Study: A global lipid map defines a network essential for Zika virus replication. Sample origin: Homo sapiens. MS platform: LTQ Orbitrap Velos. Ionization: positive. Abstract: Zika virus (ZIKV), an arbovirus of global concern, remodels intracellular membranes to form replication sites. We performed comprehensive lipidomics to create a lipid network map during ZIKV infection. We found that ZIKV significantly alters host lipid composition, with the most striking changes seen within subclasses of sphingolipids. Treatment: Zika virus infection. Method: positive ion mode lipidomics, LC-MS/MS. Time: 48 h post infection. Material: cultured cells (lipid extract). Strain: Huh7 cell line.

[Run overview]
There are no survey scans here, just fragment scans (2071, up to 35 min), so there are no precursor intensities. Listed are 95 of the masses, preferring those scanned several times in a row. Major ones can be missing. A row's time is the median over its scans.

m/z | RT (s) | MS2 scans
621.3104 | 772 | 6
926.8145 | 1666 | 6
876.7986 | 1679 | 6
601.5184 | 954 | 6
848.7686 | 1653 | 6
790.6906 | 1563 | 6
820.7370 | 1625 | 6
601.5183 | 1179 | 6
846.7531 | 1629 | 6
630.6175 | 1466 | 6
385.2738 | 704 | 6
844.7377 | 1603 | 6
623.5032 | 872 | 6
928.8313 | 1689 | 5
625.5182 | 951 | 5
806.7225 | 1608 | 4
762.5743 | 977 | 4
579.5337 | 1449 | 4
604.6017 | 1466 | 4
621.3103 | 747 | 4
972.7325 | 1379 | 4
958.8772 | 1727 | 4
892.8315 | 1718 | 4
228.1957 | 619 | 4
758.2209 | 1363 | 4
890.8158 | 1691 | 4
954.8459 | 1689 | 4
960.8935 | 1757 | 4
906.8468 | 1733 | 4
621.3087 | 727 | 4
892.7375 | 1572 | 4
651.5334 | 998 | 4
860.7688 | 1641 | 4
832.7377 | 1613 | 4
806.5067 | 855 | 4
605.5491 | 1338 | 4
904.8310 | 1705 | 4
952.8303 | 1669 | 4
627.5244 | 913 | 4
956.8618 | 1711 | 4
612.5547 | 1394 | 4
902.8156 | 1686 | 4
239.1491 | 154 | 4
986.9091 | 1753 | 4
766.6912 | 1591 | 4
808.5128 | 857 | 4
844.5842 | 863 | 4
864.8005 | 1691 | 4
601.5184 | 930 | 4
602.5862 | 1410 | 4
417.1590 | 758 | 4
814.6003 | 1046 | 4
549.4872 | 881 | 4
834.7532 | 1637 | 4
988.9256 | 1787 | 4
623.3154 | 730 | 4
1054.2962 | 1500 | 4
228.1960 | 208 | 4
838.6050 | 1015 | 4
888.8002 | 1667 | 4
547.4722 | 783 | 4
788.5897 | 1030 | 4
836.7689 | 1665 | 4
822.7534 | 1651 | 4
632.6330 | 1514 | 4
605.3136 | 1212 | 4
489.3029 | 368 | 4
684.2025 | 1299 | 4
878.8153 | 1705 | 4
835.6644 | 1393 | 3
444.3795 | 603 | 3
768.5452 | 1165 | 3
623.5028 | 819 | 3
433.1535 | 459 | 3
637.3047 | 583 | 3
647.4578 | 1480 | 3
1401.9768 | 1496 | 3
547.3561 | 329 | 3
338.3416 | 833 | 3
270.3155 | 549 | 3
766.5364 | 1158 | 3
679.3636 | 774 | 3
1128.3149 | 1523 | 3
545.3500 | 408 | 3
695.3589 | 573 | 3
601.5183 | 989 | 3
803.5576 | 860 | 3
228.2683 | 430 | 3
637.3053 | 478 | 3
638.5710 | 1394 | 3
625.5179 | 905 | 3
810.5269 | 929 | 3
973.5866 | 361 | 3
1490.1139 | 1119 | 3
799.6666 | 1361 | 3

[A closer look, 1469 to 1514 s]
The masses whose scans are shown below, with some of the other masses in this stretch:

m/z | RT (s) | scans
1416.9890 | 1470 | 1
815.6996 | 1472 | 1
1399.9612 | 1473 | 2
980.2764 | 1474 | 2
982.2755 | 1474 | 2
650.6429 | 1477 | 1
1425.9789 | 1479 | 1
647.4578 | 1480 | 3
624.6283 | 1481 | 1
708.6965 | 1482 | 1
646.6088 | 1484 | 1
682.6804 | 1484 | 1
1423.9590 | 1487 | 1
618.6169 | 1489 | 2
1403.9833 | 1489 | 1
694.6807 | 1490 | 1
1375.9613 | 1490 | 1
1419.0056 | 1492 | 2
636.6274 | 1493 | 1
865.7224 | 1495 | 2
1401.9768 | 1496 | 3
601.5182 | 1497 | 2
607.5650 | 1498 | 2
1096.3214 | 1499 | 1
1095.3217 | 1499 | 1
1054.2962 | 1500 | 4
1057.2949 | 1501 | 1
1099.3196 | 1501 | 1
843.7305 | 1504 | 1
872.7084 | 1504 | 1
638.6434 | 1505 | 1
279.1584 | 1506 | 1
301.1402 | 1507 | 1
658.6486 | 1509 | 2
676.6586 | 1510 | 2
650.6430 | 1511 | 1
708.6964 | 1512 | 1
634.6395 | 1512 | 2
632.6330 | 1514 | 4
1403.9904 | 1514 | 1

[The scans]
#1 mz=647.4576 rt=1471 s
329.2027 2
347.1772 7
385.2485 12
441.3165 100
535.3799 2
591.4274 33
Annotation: Composition C42H64O3P+; not identified further. A better scan would help confirm this.

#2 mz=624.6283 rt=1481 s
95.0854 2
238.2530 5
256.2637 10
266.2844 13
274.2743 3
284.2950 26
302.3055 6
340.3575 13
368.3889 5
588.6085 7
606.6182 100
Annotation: Lipid Cer 40:0;O2 (C40H81NO3, [M+H]+), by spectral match. Sum composition; the individual chains are not resolved.
Assigned peaks: 95.0854 = C7H11+; 238.2530 = C16H32N+; 256.2637 = C16H34NO+; 266.2844 = C18H36N+; 274.2743 = C16H36NO2+; 284.2950 = C18H38NO+; 302.3055 = C18H40NO2+; 340.3575 = C22H46NO+; 368.3889 = C24H50NO+; 588.6085 = C40H78NO+ (loss of 2 H2O); 606.6182 = C40H80NO2+ (loss of H2O)

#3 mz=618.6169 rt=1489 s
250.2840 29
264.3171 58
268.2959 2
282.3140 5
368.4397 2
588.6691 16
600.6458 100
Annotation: Composition C41H80NO2+; not identified further. A better scan would help confirm this. Some main peaks are unassigned, so the spectrum may be mixed.

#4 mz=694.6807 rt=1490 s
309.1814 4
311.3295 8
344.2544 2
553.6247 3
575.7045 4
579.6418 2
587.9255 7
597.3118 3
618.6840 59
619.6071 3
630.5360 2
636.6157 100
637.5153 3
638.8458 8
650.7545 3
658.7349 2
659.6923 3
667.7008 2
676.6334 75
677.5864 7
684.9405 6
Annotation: Reads as inorganic or metal-containing ion. Confidence 0.65.

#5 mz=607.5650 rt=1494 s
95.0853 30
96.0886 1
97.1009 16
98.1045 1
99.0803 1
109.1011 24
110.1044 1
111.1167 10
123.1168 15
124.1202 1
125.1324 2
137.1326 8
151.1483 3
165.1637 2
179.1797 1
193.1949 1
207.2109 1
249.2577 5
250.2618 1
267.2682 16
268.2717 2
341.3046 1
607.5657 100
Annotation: Composition C39H75O4+; not identified further. Confidence 1.00. Likely class: Glycerolipids.
Assigned peaks: 95.0853 = C7H11+; 97.1009 = C7H13+; 109.1011 = C8H13+; 111.1167 = C8H15+; 123.1168 = C9H15+; 125.1324 = C9H17+; 137.1326 = C10H17+; 151.1483 = C11H19+; 165.1637 = C12H21+; 179.1797 = C13H23+; 193.1949 = C14H25+; 249.2577 = C18H33+; 267.2682 = C18H35O+; 607.5657 = C39H75O4+ precursor

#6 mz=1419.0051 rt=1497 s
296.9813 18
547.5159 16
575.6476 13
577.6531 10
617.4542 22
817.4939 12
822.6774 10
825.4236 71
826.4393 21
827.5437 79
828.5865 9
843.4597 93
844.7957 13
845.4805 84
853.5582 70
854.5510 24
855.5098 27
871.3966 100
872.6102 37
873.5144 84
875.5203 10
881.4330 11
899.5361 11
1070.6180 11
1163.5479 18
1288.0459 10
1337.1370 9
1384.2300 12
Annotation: Tentative composition C77H146NO17P2+. A better scan would help confirm this. Some main peaks are unassigned, so the spectrum may be mixed.

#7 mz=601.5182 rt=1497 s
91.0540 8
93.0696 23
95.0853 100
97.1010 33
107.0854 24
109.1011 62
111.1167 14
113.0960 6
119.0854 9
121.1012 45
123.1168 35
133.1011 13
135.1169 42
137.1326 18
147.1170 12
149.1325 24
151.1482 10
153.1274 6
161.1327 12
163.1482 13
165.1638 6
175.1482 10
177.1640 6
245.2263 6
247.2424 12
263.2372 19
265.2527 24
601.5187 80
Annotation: C39H69O4+; most likely C39H70O5 as [M+H-H2O]+. No structure assigned. Confidence 0.84.
Assigned peaks: 91.0540 = C7H7+; 93.0696 = C7H9+; 95.0853 = C7H11+; 97.1010 = C7H13+; 107.0854 = C8H11+; 109.1011 = C8H13+; 111.1167 = C8H15+; 113.0960 = C7H13O+; 119.0854 = C9H11+; 121.1012 = C9H13+; 123.1168 = C9H15+; 133.1011 = C10H13+; 135.1169 = C10H15+; 137.1326 = C10H17+; 147.1170 = C11H15+; 149.1325 = C11H17+; 151.1482 = C11H19+; 153.1274 = C10H17O+; 161.1327 = C12H17+; 163.1482 = C12H19+; 165.1638 = C12H21+; 175.1482 = C13H19+; 177.1640 = C13H21+; 245.2263 = C18H29+; 247.2424 = C18H31+; 263.2372 = C18H31O+; 265.2527 = C18H33O+; 601.5187 = C39H69O4+ precursor

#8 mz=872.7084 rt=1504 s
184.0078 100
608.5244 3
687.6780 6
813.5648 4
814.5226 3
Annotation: Composition C50H99NO8P+; not identified further. A better scan would help confirm this. Confidence 0.98.
Assigned peaks: 687.6780 = C43H92O3P+

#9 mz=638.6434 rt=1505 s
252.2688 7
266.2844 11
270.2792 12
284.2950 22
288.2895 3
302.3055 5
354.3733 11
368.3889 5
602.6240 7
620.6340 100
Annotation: Likely the lipid Cer 41:0;O2 (C41H83NO3, [M+H]+). Confidence 0.81.
Assigned peaks: 252.2688 = C17H34N+; 266.2844 = C18H36N+; 270.2792 = C17H36NO+; 284.2950 = C18H38NO+; 302.3055 = C18H40NO2+; 354.3733 = C23H48NO+; 368.3889 = C24H50NO+; 602.6240 = C41H80NO+ (loss of 2 H2O); 620.6340 = C41H82NO2+ (loss of H2O)

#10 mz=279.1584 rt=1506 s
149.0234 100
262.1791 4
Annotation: C16H23O4+; most likely C16H22O4 as [M+H]+. No structure assigned. Confidence 0.81.
Assigned peaks: 149.0234 = C8H5O3+
Structure candidates for C16H22O4 [M+H]+, most likely first: Dibutyl phthalate, CCCCOC(=O)c1ccccc1C(=O)OCCCC, p=27%; Diisobutyl phthalate, CC(C)COC(=O)c1ccccc1C(=O)OCC(C)C, p=7%; Octyl hydrogen phthalate, CCCCCCCCOC(=O)c1ccccc1C(=O)O, p=7%; other, p=59%

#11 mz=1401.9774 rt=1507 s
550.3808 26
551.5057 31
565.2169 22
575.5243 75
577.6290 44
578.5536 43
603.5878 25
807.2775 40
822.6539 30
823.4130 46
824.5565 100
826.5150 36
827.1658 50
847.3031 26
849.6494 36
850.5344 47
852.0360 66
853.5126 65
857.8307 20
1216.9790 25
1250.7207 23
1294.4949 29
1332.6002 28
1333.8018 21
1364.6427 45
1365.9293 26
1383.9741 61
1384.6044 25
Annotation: Tentative composition C77H143O17P2+. Another ion of the same compound would help confirm this. Some main peaks are unassigned, so the spectrum may be mixed.

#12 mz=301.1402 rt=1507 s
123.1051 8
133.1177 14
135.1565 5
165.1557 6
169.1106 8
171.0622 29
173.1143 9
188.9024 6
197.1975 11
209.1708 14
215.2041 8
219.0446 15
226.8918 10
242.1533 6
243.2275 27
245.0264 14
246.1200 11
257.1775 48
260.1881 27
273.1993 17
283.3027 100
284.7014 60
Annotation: Tentative composition C16H22NaO4+. A better scan would help confirm this.

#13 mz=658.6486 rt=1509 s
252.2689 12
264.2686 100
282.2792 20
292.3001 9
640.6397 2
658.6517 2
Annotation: Composition C44H84NO2+; not identified further. Confidence 1.00. Likely class: Sphingolipids.
Assigned peaks: 252.2689 = C17H34N+; 264.2686 = C18H34N+; 282.2792 = C18H36NO+; 292.3001 = C20H38N+; 658.6517 = C44H84NO2+ precursor

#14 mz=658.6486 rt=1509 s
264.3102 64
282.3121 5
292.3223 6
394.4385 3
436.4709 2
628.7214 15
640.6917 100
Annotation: Composition C44H84NO2+; not identified further. A better scan would help confirm this. Some main peaks are unassigned, so the spectrum may be mixed.

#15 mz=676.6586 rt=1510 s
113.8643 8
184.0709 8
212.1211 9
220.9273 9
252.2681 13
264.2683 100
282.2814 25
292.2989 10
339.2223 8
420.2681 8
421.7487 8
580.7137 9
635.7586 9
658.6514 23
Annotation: Tentative composition C44H86NO3+. Another ion of the same compound would help confirm this. Confidence 0.84.
Assigned peaks: 252.2681 = C17H34N+; 264.2683 = C18H34N+; 292.2989 = C20H38N+; 658.6514 = C44H84NO2+ (loss of H2O)

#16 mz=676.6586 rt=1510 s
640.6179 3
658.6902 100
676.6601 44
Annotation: Composition C44H86NO3+; not identified further. A better scan would help confirm this. Some main peaks are unassigned, so the spectrum may be mixed.

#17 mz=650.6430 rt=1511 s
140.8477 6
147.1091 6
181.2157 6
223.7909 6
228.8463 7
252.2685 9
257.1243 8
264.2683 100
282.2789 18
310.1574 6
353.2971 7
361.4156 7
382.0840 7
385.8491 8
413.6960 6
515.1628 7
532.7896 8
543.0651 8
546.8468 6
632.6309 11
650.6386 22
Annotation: Lipid: Cer 18:1;O2/24:0 (C42H83NO3, [M+H]+). Double-bond positions are not determined.
Assigned peaks: 252.2685 = C17H34N+; 264.2683 = C18H34N+; 282.2789 = C18H36NO+; 650.6386 = C42H84NO3+ precursor

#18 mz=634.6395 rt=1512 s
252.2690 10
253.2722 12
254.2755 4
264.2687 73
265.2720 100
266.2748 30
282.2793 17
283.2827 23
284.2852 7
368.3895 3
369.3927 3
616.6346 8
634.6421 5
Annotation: Tentative composition C42H82NO2+. What was isolated is the M+2 isotope of that ion.

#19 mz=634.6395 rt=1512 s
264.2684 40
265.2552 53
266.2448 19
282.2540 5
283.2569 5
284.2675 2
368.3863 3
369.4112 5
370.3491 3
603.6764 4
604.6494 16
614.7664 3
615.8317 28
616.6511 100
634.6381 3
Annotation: Tentative composition C42H82NO2+. What was isolated is the M+2 isotope of that ion.

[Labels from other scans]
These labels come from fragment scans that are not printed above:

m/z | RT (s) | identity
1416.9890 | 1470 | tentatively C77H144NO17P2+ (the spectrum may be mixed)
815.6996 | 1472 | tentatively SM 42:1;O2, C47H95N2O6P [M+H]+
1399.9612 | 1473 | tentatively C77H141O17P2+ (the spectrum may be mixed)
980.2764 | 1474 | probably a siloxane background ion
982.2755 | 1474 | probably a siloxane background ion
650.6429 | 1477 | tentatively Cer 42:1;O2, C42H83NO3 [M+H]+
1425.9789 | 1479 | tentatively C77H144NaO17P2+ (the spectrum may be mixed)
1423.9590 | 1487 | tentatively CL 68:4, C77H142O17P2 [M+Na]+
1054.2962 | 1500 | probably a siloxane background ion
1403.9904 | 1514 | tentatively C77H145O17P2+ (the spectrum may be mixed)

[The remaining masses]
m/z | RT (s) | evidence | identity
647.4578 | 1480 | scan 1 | probably C42H64O3P+
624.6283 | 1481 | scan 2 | putatively Cer 40:0;O2, C40H81NO3 [M+H]+
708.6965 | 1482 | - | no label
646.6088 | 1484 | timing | probably [M+Na]+ of the molecule that gives 624.6283 (putatively Cer 40:0;O2)
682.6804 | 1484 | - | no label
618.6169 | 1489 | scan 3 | probably C41H80NO2+ (the spectrum may be mixed)
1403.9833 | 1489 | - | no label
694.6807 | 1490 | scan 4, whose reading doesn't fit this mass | no label
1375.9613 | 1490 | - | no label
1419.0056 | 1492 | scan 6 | tentatively C77H146NO17P2+ (the spectrum may be mixed)
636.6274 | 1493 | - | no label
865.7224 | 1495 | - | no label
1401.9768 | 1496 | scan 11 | tentatively C77H143O17P2+ (the spectrum may be mixed)
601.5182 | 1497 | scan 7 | probably C39H70O5 [M+H-H2O]+
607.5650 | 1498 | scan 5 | C39H75O4+
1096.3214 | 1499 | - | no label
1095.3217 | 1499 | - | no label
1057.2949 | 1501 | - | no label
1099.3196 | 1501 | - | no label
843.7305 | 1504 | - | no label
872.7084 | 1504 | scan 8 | probably C50H99NO8P+
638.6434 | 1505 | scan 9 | likely Cer 41:0;O2, C41H83NO3 [M+H]+
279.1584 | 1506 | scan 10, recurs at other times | probably C16H22O4 [M+H]+ (perhaps background, or a peak's tail)
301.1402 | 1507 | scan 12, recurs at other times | tentatively C16H22NaO4+ (perhaps background, or a peak's tail)
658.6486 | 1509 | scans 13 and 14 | C44H84NO2+
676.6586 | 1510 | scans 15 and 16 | tentatively C44H86NO3+
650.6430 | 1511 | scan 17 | Cer 18:1;O2/24:0, C42H83NO3 [M+H]+
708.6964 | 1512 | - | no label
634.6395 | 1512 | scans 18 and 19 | perhaps an isotope peak of C42H82NO2+
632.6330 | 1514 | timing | probably [M+H-H2O]+ of the molecule that gives 650.6430 (Cer 18:1;O2/24:0)

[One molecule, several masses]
- At 1481 s, 2 masses probably come from one molecule, putatively Cer 40:0;O2 (C40H81NO3): 624.6283 [M+H]+ and 646.6088 [M+Na]+.
- At 1511 s, 2 masses probably come from one molecule, Cer 18:1;O2/24:0 (C42H83NO3): 650.6430 [M+H]+ and 632.6330 [M+H-H2O]+.